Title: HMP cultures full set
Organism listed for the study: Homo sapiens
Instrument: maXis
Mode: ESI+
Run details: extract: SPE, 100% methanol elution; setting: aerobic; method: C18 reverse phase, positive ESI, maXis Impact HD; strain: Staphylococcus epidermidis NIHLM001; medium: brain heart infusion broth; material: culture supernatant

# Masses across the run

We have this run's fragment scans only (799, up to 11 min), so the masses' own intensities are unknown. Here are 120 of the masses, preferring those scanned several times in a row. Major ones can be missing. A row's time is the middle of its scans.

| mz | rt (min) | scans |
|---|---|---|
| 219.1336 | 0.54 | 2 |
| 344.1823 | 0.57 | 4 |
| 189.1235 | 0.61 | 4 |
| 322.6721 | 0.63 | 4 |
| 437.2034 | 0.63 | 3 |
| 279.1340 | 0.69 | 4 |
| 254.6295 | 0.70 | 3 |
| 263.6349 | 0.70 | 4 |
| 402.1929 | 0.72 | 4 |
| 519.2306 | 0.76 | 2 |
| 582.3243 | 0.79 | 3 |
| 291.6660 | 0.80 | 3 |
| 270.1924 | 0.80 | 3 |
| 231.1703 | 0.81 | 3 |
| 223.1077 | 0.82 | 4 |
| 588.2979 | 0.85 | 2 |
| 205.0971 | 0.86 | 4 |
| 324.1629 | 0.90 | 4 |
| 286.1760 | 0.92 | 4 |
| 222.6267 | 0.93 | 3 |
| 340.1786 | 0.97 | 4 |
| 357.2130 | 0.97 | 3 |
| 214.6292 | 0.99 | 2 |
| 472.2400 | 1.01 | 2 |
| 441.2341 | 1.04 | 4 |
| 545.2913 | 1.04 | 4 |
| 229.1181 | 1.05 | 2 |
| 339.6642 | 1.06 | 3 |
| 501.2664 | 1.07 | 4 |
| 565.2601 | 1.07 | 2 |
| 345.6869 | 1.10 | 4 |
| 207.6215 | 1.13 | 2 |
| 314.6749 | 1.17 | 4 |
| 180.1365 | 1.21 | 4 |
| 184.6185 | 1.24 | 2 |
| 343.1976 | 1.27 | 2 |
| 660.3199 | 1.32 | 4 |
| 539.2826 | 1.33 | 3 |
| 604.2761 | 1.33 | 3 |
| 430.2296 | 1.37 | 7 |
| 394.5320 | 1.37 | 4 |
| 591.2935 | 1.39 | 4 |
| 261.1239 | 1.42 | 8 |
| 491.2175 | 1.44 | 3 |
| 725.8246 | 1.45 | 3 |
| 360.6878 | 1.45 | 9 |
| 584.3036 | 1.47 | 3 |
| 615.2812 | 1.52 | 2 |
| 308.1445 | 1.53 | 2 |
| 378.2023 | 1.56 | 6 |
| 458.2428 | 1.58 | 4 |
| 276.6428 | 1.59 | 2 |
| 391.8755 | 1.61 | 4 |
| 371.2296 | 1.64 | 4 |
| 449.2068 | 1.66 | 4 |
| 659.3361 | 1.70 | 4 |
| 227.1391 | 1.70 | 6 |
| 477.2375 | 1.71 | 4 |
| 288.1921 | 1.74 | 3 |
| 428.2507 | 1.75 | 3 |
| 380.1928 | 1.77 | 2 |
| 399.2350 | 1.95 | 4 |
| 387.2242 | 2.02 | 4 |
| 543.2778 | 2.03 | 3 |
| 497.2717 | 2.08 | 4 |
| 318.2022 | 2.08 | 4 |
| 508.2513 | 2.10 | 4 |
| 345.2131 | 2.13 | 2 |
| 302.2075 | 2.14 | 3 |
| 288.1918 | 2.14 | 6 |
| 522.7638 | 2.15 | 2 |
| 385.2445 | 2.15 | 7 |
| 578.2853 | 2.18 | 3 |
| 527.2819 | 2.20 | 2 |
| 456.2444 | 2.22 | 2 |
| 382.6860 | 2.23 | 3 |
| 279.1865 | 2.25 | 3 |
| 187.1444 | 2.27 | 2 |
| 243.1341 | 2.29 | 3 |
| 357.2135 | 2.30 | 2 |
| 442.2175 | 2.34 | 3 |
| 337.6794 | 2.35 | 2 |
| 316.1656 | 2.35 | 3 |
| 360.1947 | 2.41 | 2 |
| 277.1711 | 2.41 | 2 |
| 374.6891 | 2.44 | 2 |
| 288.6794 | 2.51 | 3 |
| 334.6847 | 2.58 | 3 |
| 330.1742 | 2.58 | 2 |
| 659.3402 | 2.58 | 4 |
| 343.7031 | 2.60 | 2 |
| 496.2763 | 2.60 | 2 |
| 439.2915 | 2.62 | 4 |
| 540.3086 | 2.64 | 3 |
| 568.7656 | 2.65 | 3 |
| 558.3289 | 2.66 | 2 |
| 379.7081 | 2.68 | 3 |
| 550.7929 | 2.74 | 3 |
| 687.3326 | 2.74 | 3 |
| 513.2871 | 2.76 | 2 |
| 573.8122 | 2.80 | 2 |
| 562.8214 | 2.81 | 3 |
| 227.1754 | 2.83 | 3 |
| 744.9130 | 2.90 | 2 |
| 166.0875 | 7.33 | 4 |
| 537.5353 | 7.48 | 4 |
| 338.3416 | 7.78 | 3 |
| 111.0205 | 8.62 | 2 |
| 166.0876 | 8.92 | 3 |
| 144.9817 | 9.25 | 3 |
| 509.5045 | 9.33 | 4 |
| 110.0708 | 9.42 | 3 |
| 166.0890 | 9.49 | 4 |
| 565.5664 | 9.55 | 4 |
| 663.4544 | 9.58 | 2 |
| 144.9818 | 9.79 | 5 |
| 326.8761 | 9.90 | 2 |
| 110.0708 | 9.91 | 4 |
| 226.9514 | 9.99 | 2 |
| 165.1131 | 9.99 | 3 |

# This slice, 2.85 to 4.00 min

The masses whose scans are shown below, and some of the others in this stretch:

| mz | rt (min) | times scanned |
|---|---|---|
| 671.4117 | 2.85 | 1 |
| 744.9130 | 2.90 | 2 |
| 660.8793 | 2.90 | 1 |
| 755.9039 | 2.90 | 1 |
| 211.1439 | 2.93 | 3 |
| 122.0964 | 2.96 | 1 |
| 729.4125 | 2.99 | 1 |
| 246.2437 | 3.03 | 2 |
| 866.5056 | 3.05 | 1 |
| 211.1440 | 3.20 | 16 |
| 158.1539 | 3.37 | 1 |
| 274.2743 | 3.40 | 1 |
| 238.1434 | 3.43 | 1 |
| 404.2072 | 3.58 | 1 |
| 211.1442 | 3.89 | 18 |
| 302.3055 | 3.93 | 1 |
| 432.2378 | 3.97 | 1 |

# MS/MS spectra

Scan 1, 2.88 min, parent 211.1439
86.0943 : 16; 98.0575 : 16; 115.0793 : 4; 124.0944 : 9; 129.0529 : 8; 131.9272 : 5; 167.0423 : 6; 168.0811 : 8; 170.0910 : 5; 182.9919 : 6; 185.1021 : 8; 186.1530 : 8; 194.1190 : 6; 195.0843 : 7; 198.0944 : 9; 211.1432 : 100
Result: Likely formula C11H18N2O2 ([M+H]+, ion C11H19N2O2+).

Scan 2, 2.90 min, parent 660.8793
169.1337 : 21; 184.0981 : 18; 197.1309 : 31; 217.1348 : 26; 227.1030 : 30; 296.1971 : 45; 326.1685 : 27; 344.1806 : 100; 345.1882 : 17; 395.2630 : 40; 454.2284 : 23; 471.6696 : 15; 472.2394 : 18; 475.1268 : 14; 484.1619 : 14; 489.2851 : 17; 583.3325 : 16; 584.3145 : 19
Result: No formula scored well. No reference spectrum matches.

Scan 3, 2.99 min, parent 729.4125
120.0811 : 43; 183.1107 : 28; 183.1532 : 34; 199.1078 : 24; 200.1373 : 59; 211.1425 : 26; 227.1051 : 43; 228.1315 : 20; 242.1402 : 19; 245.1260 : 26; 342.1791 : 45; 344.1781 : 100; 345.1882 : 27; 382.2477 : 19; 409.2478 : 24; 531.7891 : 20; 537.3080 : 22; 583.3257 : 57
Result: By mass alone: 120.0811 C8H10N+. Often a marker: 120.0811 (phenylalanine immonium); isomers are possible. No formula scored well. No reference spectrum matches.

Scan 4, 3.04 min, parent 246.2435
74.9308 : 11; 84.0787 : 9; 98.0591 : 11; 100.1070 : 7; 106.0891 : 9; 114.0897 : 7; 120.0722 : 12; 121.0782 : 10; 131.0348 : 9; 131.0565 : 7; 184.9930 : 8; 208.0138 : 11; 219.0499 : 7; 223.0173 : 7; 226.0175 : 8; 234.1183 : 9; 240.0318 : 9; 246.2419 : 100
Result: Composition C14H32NO2+; not identified further. This scan alone may not settle the call.

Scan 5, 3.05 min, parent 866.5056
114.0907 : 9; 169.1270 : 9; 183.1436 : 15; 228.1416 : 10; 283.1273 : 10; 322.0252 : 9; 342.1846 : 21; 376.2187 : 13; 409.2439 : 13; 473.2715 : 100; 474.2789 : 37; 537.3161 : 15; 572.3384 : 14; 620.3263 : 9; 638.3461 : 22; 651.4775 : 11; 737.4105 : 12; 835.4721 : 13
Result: No formula scored well. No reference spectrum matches.

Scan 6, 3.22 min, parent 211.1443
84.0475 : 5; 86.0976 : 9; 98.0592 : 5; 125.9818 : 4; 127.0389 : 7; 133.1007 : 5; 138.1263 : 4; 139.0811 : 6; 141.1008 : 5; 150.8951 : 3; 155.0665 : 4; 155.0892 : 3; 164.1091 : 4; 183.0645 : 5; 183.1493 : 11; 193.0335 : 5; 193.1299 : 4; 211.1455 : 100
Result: Losses from the precursor: CO to 183.1493. By mass alone: 133.1007 C10H13+. No formula scored well. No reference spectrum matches.

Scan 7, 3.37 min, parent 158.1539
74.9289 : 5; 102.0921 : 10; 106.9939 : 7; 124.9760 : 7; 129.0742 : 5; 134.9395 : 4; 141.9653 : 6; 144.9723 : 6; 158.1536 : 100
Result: Likely formula C9H19NO ([M+H]+, ion C9H20NO+).

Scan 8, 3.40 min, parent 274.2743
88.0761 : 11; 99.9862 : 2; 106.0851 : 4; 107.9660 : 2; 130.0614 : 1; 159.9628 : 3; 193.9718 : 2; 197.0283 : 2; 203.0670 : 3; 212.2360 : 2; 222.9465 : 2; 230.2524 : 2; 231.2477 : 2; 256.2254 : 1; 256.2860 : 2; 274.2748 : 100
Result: Composition C16H36NO2+; not identified further.

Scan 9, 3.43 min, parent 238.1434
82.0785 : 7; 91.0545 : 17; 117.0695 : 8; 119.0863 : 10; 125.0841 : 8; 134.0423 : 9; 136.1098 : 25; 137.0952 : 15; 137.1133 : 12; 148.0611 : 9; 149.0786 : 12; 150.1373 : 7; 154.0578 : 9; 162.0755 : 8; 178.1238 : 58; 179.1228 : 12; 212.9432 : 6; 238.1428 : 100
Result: Likely formula C13H19NO3 ([M+H]+, ion C13H20NO3+).

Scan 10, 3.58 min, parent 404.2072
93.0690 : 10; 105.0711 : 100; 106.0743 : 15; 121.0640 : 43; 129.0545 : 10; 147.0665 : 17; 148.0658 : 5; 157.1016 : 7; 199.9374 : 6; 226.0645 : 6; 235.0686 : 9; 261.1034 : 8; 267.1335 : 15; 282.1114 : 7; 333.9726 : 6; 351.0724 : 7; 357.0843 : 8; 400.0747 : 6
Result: Ion formula probably C23H26N5O2+. This scan alone may not settle the call.

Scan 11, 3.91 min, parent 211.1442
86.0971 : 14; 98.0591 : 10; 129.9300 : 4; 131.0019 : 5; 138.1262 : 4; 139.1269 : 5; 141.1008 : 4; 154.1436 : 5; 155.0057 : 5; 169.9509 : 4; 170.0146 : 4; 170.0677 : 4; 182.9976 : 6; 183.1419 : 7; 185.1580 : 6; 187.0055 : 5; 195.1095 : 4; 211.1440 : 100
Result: Likely formula C11H18N2O2 ([M+H]+, ion C11H19N2O2+).

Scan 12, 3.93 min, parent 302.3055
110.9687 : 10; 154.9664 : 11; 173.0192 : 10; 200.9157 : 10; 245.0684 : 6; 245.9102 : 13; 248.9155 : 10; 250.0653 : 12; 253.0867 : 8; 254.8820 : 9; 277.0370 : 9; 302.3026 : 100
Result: Ion formula probably C18H40NO2+.

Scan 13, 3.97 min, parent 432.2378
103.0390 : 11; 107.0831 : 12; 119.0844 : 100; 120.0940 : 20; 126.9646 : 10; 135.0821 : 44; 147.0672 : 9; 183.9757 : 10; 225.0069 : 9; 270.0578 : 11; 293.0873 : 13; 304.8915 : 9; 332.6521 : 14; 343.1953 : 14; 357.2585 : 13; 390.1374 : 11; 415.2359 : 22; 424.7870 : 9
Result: Ion formula probably C24H34NO6+.
Peaks:
415.2359: C24H33NO5+•
293.0873: C14H15NO6+•
120.0940: C9H12+•
119.0844: C9H11+
103.0390: C4H7O3+

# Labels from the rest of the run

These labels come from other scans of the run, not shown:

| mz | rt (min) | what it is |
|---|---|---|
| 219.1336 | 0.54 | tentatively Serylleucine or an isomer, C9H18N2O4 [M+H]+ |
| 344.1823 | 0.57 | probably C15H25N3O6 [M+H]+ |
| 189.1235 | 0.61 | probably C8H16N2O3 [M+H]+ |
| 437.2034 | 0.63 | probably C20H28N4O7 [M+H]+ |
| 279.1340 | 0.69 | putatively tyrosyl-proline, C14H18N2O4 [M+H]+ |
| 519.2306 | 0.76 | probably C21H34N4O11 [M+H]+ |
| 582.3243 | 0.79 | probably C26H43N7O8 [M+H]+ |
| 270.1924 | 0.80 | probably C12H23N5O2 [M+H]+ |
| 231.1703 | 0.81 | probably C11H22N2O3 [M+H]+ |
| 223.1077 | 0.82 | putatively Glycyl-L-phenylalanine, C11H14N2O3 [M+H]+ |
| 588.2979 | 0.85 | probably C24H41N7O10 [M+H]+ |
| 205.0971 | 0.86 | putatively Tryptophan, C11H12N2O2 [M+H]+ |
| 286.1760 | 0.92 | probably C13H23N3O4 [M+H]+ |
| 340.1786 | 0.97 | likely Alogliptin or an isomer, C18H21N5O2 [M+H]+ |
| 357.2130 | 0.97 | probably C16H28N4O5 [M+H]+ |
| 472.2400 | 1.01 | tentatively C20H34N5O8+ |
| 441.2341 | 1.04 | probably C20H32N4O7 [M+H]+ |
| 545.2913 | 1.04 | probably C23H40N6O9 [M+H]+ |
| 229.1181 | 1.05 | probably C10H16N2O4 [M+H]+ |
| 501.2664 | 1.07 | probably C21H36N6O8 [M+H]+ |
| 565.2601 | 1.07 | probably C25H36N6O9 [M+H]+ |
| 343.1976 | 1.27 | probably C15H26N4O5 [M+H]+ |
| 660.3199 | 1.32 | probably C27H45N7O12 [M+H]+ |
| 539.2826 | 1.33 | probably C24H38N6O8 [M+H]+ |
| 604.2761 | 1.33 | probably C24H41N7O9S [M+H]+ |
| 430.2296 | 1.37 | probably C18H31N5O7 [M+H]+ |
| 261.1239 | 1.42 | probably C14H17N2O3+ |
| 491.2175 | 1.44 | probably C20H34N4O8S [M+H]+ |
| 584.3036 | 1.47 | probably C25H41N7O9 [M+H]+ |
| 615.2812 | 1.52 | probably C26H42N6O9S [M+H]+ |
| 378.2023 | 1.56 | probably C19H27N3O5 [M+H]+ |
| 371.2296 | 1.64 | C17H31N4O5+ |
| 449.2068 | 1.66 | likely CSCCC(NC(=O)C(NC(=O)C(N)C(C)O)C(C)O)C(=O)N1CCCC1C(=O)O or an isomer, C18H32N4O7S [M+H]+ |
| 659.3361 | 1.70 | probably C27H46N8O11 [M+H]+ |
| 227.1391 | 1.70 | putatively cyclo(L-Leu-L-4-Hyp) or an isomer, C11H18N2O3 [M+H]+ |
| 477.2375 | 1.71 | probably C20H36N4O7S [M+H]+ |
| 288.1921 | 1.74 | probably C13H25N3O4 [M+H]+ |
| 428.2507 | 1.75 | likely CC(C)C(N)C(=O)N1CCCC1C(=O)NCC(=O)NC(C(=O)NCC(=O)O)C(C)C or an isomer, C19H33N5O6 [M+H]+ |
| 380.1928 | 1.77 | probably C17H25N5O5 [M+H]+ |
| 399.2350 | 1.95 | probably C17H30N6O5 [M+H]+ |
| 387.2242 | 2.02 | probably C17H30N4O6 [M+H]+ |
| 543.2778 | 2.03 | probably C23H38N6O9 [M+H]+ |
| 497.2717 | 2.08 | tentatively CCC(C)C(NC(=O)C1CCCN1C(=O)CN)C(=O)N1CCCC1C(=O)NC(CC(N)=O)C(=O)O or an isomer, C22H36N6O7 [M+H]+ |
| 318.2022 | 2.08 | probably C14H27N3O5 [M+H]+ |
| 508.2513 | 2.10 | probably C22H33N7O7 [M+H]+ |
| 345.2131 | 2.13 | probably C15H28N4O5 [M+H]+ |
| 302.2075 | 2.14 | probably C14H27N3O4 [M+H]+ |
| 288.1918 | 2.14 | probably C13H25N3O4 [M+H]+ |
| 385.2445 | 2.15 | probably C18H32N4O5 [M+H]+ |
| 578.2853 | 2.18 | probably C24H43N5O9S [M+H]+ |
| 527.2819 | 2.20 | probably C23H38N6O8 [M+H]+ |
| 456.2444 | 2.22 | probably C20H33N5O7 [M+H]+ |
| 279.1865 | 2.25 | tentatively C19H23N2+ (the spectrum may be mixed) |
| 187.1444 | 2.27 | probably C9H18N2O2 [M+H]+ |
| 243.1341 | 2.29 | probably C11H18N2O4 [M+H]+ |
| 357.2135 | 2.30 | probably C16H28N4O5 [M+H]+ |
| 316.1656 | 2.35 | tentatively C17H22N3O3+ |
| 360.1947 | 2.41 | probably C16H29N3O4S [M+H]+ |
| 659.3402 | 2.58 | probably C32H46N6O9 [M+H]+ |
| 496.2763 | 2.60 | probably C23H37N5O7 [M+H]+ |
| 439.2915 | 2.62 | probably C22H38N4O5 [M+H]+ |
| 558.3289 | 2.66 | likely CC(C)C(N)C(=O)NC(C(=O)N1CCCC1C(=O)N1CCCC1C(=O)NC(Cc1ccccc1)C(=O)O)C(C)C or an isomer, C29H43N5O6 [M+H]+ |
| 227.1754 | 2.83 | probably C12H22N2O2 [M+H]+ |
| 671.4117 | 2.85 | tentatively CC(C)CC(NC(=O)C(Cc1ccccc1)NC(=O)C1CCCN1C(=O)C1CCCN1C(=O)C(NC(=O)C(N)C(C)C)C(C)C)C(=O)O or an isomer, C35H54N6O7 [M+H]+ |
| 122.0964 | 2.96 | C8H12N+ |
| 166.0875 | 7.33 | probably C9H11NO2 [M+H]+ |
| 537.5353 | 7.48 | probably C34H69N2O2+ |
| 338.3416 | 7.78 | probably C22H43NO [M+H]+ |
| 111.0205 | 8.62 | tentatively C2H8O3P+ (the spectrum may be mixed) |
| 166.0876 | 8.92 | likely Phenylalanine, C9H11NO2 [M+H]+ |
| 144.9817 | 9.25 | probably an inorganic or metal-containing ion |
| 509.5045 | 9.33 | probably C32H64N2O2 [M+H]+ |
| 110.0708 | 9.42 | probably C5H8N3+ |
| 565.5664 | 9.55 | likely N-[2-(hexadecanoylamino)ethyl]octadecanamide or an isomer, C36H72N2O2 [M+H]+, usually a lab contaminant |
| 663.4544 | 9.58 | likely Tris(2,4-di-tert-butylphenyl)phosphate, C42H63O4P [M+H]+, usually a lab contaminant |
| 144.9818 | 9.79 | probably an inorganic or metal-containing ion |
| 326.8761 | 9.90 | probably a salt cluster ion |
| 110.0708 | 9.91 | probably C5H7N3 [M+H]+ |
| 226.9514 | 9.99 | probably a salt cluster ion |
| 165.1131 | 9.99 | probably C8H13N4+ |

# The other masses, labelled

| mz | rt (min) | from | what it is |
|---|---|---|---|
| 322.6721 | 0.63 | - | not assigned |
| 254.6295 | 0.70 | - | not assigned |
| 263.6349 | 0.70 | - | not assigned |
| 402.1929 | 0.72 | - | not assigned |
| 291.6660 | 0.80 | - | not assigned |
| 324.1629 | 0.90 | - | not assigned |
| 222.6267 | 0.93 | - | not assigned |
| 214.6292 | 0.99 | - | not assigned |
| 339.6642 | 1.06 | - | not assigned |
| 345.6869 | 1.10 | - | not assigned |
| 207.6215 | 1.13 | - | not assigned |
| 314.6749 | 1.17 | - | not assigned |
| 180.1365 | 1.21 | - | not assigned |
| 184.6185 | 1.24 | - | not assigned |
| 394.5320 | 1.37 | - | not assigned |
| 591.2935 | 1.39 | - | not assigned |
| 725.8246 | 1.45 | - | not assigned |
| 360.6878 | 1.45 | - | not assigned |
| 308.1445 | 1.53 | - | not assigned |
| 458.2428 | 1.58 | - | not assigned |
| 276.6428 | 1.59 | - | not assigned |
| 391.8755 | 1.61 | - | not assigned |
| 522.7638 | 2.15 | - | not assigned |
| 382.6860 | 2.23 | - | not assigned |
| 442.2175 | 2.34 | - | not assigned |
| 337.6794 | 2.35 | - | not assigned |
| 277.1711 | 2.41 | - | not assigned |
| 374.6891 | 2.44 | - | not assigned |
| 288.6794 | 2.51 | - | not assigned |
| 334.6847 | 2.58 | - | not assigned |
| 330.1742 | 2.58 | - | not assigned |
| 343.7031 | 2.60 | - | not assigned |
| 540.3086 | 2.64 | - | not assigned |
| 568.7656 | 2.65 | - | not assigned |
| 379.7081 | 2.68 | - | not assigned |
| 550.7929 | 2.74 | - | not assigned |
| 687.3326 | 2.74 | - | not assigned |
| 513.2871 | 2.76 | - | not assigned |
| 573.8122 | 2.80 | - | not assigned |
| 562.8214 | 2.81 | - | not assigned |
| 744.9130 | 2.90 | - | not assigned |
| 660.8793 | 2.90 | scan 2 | not assigned |
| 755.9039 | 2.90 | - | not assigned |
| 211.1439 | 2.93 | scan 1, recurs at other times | probably C11H18N2O2 [M+H]+ (perhaps background, or a peak's tail) |
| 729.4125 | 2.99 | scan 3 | not assigned |
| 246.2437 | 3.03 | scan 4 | probably C14H32NO2+ |
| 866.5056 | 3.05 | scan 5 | not assigned |
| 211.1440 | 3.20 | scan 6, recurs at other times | not assigned (perhaps background, or a peak's tail) |
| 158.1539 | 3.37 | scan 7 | probably C9H19NO [M+H]+ |
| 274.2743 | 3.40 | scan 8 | probably C16H36NO2+ |
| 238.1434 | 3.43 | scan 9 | probably C13H19NO3 [M+H]+ |
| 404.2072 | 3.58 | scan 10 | tentatively C23H26N5O2+ |
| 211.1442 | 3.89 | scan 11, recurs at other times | probably C11H18N2O2 [M+H]+ (perhaps background, or a peak's tail) |
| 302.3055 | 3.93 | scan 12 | tentatively C18H40NO2+ |
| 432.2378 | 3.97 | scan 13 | tentatively C24H34NO6+ |
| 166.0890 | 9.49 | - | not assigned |